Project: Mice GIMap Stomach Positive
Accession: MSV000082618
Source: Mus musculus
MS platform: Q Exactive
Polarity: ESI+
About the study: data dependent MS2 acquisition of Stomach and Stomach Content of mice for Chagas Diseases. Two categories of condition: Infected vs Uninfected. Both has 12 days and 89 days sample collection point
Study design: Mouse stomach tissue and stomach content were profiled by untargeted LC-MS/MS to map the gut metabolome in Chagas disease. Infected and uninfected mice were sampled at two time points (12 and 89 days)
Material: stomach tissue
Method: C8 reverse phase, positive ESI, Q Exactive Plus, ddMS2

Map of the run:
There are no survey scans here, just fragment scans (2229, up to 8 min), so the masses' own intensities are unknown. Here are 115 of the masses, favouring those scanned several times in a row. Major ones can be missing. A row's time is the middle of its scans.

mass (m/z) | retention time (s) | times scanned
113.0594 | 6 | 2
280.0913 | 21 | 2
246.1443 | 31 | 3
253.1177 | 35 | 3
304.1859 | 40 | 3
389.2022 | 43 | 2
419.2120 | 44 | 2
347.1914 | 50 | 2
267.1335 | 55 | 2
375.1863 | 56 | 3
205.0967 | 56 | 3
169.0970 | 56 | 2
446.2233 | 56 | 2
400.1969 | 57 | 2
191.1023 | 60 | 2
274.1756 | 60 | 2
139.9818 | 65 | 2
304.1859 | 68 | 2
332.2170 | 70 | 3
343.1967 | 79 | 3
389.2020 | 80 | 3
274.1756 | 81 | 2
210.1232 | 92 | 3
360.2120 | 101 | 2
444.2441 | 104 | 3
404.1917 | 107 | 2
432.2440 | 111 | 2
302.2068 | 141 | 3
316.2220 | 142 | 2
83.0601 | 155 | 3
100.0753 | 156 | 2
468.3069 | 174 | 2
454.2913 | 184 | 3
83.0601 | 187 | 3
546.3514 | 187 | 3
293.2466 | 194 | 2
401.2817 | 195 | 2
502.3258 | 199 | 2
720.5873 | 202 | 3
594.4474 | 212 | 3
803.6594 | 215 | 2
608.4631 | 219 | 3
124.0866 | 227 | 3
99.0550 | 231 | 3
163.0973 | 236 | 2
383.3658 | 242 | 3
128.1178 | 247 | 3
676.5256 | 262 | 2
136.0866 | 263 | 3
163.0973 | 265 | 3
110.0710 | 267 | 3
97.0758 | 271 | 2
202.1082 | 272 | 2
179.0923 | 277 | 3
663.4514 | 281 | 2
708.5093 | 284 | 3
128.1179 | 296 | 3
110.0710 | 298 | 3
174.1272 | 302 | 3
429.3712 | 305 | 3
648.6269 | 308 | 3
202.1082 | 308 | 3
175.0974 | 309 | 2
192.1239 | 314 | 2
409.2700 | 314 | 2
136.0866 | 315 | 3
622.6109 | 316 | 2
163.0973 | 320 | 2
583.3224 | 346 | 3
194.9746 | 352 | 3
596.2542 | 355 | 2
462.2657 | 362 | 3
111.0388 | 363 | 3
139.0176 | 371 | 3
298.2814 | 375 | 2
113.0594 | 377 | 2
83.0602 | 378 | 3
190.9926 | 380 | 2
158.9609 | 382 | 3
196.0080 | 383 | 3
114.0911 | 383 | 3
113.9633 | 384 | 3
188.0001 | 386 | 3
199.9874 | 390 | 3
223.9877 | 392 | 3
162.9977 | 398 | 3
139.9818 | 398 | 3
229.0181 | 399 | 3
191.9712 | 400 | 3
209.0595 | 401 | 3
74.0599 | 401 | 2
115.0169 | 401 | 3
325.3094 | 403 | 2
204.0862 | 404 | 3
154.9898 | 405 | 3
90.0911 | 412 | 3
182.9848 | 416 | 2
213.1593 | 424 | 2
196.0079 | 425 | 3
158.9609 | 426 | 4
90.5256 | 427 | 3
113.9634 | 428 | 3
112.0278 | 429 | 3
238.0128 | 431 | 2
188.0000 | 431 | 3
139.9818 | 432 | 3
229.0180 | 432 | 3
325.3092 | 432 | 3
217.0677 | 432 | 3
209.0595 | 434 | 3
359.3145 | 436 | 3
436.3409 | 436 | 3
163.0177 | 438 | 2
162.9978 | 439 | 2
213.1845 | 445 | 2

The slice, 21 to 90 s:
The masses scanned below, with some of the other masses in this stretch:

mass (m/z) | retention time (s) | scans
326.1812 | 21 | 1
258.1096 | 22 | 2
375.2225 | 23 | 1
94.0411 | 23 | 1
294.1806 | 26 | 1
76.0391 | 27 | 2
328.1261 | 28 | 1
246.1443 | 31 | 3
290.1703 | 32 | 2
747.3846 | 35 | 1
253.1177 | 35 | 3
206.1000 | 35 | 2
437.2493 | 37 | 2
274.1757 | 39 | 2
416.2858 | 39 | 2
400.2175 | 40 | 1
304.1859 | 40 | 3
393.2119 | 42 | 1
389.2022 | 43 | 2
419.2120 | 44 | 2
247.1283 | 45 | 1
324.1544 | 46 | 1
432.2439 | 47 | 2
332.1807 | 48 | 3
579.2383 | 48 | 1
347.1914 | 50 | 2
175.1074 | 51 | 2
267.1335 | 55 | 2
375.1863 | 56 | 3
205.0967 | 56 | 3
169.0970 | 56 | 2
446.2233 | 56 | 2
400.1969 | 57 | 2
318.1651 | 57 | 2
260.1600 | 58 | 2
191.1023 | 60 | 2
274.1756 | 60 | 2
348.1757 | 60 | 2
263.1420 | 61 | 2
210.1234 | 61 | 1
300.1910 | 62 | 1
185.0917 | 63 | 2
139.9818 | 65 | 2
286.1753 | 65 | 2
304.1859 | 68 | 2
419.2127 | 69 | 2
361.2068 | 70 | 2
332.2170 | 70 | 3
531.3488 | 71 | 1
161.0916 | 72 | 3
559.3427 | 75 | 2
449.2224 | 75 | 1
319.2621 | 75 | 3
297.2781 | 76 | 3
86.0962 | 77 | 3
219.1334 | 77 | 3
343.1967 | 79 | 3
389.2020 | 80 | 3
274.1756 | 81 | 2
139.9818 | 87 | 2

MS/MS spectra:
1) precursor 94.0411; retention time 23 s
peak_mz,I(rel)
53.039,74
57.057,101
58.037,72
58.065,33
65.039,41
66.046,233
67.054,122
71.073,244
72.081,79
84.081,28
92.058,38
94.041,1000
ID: Precursor loses CO to 66.046, HCl to 58.065. Fragments with one fitting formula: 65.039 C5H5+, 58.065 C3H8N+, 53.039 C4H5+.

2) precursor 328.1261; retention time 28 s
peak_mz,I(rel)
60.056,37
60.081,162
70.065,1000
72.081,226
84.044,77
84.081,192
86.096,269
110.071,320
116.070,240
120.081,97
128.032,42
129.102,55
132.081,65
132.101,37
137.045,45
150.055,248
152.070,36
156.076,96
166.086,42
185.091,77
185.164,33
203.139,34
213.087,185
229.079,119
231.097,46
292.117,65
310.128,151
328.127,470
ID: C12H23KN3O5+; most likely C12H23N3O5 as [M+K]+. No structure assigned. Another ion of the same compound would help confirm this.

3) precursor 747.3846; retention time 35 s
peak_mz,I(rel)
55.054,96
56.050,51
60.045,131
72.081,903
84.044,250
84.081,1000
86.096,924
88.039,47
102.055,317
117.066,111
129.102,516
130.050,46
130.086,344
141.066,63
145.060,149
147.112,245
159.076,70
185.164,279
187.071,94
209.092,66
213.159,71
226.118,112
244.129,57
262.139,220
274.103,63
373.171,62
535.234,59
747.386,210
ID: [M+H]+ of C31H54N8O13; a weak lead is CC(C)CC(NC(=O)C(N)C(C)C)C(=O)NC(CO)C(=O)NCC(=O)NC(CCC(=O)O)C(=O)NC(CC(=O)O)C(=O)NC(CCCCN)C(=O)O or something close to it.
Candidates for C31H54N8O13 [M+H]+, with the chance of each: CC(C)CC(NC(=O)C(N)C(C)C)C(=O)NC(CO)C(=O)NCC(=O)NC(CCC(=O)O)C(=O)NC(CC(=O)O)C(=O)NC(CCCCN)C(=O)O, p=0.33; something else, p=0.67

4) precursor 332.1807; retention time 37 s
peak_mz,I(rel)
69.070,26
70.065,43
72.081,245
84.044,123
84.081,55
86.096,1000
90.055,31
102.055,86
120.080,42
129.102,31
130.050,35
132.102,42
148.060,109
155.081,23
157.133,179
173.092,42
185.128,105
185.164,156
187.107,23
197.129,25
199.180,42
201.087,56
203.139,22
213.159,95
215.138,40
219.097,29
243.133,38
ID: C14H26N3O6+; most likely C14H25N3O6 as [M+H]+. No structure assigned.
Candidates for C14H25N3O6 [M+H]+, with the chance of each: Glu-Ala-Ile, CCC(C)C(NC(=O)C(C)NC(=O)C(N)CCC(=O)O)C(=O)O, p=0.06; Ala-Glu-Ile, CCC(C)C(NC(=O)C(CCC(=O)O)NC(=O)C(C)N)C(=O)O, p=0.05; something else, p=0.89

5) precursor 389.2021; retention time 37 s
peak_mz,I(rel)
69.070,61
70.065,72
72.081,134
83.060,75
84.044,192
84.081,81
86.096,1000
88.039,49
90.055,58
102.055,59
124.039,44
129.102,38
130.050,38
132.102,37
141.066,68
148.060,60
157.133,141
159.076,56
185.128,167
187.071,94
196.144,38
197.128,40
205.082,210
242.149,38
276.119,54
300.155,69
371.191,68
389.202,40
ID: Best ion formula, uncertain: C16H29N4O7+. Another ion of the same compound would help confirm this.

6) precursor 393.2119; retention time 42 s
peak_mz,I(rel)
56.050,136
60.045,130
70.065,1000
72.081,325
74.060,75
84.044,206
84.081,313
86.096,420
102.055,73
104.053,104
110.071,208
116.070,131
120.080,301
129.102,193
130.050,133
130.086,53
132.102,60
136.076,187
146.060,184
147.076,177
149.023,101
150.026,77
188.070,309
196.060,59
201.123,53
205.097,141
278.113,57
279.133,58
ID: Best ion formula, uncertain: C19H29N4O5+. Another ion of the same compound would help confirm this.

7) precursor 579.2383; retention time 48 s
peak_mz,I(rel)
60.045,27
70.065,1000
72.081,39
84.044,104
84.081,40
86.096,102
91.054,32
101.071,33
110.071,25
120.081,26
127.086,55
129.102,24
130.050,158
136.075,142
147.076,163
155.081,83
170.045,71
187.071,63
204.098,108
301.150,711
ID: Best ion formula, uncertain: C25H35N6O10+. Class: Polypeptides.
Candidates for C25H34N6O10 [M+H]+, with the chance of each: NC(=O)CCC(NC(=O)CNC(=O)C1CCCN1C(=O)C(CC(=O)O)NC(=O)C(N)Cc1ccc(O)cc1)C(=O)O (in silico), p=0.11; something else, p=0.89

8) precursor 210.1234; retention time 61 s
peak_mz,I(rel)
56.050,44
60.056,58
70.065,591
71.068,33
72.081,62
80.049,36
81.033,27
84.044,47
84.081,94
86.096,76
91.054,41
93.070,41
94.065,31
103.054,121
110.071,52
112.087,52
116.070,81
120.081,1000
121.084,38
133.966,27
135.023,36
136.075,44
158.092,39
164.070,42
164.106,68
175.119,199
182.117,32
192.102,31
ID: The ion is C10H16N3O2+. Another ion of the same compound would help confirm this.

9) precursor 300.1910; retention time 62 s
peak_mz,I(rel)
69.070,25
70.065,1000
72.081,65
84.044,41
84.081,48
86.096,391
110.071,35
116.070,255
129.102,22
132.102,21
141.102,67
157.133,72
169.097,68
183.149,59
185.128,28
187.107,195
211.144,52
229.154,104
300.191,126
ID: C14H26N3O4+; most likely C14H25N3O4 as [M+H]+. No structure assigned. Class: Carboxylic acids and derivatives.
Candidates for C14H25N3O4 [M+H]+, with the chance of each: Ala-Ile-Pro, CCC(C)C(NC(=O)C(C)N)C(=O)N1CCCC1C(=O)O, p=0.20; Ala-Leu-Pro, CC(C)CC(NC(=O)C(C)N)C(=O)N1CCCC1C(=O)O, p=0.07; something else, p=0.73

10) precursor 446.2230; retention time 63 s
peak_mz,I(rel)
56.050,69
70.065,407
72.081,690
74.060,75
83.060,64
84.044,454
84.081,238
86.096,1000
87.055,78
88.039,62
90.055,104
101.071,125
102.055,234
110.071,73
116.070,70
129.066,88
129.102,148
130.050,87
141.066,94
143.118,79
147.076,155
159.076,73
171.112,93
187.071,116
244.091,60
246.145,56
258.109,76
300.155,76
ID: C18H32N5O8+; most likely C18H31N5O8 as [M+H]+. No structure assigned.

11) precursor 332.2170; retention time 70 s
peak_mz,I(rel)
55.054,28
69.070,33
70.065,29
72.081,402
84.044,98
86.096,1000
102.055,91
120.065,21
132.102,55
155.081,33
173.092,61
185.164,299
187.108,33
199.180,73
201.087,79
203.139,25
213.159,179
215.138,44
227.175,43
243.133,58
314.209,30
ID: C15H30N3O5+; most likely C15H29N3O5 as [M+H]+. No structure assigned. Class: Polypeptides.
Candidates for C15H29N3O5 [M+H]+, with the chance of each: Ile-Ile-Ser, CCC(C)C(N)C(=O)NC(C(=O)NC(CO)C(=O)O)C(C)CC, p=0.09; Ile-Leu-Ser, CCC(C)C(N)C(=O)NC(CC(C)C)C(=O)NC(CO)C(=O)O, p=0.08; Leu-Ile-Ser, CCC(C)C(NC(=O)C(N)CC(C)C)C(=O)NC(CO)C(=O)O, p=0.07; Leu-Leu-Ser, CC(C)CC(N)C(=O)NC(CC(C)C)C(=O)NC(CO)C(=O)O, p=0.05; something else, p=0.71

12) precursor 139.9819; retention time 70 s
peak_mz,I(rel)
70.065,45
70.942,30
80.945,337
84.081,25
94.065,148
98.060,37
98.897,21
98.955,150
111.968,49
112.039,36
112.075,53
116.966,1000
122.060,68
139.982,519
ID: Reads as inorganic or metal-containing ion.

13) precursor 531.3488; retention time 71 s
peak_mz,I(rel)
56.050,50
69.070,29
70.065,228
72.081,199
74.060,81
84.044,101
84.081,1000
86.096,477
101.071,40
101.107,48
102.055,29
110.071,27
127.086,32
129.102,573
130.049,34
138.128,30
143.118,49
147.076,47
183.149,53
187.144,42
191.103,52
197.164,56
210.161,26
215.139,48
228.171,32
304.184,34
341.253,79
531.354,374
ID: C24H47N6O7+; most likely C24H46N6O7 as [M+H]+. No structure assigned.

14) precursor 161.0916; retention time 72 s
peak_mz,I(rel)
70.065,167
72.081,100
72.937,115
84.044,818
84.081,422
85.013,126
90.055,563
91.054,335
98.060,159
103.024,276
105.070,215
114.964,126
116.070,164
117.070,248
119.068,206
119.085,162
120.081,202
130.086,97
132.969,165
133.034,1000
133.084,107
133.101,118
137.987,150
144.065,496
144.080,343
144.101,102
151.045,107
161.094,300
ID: Precursor loses NH3 to 144.065, CH3NO to 116.070. The ion is C6H13N2O3+. May be an in-source fragment.

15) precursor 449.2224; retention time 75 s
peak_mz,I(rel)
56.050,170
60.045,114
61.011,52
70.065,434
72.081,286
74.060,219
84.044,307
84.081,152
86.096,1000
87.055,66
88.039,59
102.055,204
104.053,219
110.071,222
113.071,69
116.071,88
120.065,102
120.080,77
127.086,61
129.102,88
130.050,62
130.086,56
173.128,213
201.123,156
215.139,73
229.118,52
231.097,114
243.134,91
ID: C18H33N4O9+; most likely C18H32N4O9 as [M+H]+. No structure assigned.

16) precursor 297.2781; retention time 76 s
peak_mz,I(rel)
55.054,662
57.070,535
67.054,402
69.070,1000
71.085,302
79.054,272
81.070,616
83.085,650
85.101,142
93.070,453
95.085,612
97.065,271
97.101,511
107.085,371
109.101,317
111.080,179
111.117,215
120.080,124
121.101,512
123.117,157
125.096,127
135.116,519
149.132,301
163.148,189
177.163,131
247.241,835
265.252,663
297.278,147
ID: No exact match. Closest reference: Methyl 12-hydroxyoctadecanoate, CCCCCCC(O)CCCCCCCCCCC(=O)OC ([M+H]+ 315.2894), shifted by -18.0106 (-H2O). Ion formula C19H37O2+. Suggests water lost: an anhydro form, or an in-source dehydration ion of the same compound.

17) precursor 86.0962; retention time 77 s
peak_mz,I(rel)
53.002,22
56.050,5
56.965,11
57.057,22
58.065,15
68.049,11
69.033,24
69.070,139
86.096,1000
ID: Precursor loses NH3 to 69.070, C2H4 to 58.065. C5H12N+; most likely C5H11N as [M+H]+. No structure assigned.
Candidates for C5H11N [M+H]+, with the chance of each: pentan-2-imine, CCCC(C)=N, p=0.07; Piperidine, C1CCNCC1, p=0.07; something else, p=0.86

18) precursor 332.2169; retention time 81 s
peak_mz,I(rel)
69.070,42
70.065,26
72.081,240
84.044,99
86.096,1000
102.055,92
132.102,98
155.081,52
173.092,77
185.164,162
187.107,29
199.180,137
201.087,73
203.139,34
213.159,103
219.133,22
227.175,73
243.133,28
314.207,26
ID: C15H30N3O5+; most likely C15H29N3O5 as [M+H]+. No structure assigned. Class: Polypeptides.
Candidates for C15H29N3O5 [M+H]+, with the chance of each: Ile-Ile-Ser, CCC(C)C(N)C(=O)NC(C(=O)NC(CO)C(=O)O)C(C)CC, p=0.09; Ile-Leu-Ser, CCC(C)C(N)C(=O)NC(CC(C)C)C(=O)NC(CO)C(=O)O, p=0.08; Leu-Ile-Ser, CCC(C)C(NC(=O)C(N)CC(C)C)C(=O)NC(CO)C(=O)O, p=0.07; Leu-Leu-Ser, CC(C)CC(N)C(=O)NC(CC(C)C)C(=O)NC(CO)C(=O)O, p=0.05; something else, p=0.71

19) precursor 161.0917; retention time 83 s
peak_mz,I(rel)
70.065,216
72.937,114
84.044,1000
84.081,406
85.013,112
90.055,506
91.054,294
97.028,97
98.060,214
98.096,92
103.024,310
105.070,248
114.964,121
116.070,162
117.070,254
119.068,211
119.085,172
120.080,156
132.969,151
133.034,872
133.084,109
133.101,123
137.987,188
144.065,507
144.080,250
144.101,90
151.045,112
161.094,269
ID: Precursor loses NH3 to 144.065, CH3NO to 116.070. C6H13N2O3+; most likely C6H12N2O3 as [M+H]+. No structure assigned.

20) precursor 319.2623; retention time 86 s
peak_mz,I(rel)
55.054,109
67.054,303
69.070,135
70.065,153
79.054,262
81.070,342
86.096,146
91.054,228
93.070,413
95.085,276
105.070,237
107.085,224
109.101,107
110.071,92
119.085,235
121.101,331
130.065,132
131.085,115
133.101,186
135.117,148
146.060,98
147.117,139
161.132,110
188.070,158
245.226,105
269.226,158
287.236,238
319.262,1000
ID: Precursor loses CH4O to 287.236. Fragments with one fitting formula: 121.101 C9H13+, 95.085 C7H11+, 93.070 C7H9+, 81.070 C6H9+, 67.054 C5H7+.

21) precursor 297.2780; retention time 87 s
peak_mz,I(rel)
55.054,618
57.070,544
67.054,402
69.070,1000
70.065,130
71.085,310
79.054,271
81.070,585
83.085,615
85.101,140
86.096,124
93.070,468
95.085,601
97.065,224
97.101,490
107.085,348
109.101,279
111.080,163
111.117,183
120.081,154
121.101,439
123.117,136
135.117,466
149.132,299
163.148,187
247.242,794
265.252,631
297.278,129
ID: Precursor loses CH4O to 265.252. Fragments with one fitting formula: 95.085 C7H11+, 83.085 C6H11+, 81.070 C6H9+, 69.070 C5H9+, 55.054 C4H7+.

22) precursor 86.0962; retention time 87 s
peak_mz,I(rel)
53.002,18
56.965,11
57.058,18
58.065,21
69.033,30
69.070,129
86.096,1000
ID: Precursor loses NH3 to 69.070, C2H4 to 58.065. C5H12N+; most likely C5H11N as [M+H]+. No structure assigned.
Candidates for C5H11N [M+H]+, with the chance of each: pentan-2-imine, CCCC(C)=N, p=0.07; Piperidine, C1CCNCC1, p=0.07; something else, p=0.86

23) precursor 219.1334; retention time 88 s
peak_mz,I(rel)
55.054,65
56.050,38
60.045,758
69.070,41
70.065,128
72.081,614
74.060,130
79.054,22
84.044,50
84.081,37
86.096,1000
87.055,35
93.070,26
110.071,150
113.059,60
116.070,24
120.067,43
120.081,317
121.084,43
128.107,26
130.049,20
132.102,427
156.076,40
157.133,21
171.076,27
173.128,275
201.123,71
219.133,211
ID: Precursor loses CH2O2 to 173.128. C9H19N2O4+; most likely C9H18N2O4 as [M+H]+. No structure assigned. Class: Carboxylic acids and derivatives.

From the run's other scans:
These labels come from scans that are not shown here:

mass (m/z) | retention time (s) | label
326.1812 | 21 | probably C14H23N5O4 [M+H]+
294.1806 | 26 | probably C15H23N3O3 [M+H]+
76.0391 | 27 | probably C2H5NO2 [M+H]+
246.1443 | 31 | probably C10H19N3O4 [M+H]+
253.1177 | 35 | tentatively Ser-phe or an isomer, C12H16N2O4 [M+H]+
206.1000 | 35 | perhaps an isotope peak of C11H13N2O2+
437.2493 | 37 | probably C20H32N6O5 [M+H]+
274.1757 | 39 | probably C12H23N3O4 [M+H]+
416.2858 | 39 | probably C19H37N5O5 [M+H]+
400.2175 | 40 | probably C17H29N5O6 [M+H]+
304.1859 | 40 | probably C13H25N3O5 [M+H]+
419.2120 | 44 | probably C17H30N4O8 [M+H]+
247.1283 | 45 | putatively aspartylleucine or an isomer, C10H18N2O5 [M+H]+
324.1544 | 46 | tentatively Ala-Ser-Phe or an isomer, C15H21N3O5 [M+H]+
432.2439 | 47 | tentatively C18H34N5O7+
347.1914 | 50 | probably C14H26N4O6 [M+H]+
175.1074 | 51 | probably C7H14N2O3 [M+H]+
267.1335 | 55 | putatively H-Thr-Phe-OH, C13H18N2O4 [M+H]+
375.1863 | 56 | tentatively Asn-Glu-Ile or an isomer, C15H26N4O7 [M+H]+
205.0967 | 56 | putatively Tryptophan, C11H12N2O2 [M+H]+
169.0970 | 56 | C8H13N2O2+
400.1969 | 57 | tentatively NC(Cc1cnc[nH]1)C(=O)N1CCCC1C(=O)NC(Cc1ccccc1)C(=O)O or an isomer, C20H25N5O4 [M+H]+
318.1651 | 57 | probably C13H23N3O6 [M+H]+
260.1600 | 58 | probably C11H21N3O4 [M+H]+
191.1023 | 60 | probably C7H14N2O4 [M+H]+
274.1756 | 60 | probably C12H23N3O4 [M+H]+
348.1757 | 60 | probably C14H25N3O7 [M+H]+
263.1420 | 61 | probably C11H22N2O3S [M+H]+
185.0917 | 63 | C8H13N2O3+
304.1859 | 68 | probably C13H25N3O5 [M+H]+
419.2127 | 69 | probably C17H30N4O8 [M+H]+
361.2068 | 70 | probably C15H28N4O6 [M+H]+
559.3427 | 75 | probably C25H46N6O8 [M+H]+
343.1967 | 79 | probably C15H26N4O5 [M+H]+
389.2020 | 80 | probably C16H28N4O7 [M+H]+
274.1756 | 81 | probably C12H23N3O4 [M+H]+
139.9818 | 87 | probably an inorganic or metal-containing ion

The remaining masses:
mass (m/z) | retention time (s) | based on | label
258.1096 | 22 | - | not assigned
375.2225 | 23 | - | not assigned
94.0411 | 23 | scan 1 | not assigned
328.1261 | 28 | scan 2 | probably C12H23N3O5 [M+K]+
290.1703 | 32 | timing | probably [M+H]+ of the molecule that gives 328.1261 (C12H23N3O5)
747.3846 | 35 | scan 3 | tentatively CC(C)CC(NC(=O)C(N)C(C)C)C(=O)NC(CO)C(=O)NCC(=O)NC(CCC(=O)O)C(=O)NC(CC(=O)O)C(=O)NC(CCCCN)C(=O)O or an isomer, C31H54N8O13 [M+H]+
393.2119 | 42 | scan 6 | tentatively C19H29N4O5+
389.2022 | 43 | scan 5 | tentatively C16H29N4O7+
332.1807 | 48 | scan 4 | probably C14H25N3O6 [M+H]+
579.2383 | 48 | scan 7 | tentatively C25H35N6O10+
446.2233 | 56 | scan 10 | probably C18H31N5O8 [M+H]+
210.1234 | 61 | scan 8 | probably C10H16N3O2+
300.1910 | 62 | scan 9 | probably C14H25N3O4 [M+H]+
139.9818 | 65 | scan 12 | probably an inorganic or metal-containing ion
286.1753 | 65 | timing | probably [M+H-H2O]+ of the molecule that gives 304.1859 (C13H25N3O5)
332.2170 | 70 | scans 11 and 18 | probably C15H29N3O5 [M+H]+
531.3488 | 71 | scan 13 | probably C24H46N6O7 [M+H]+
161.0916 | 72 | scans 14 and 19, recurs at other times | probably C6H12N2O3 [M+H]+ (perhaps background, or a peak's tail)
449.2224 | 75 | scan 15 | probably C18H32N4O9 [M+H]+
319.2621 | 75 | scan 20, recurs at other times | not assigned (perhaps background, or a peak's tail)
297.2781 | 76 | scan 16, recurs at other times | C19H37O2+ (perhaps background, or a peak's tail)
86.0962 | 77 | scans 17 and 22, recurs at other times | probably C5H11N [M+H]+ (perhaps background, or a peak's tail)
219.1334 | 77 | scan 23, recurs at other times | probably C9H18N2O4 [M+H]+ (perhaps background, or a peak's tail)

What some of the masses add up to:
- At 28 s, 2 masses probably come from one molecule, C12H23N3O5: 328.1261 [M+K]+ and 290.1703 [M+H]+.
- At 68 s, 2 masses probably come from one molecule, C13H25N3O5: 304.1859 [M+H]+ and 286.1753 [M+H-H2O]+.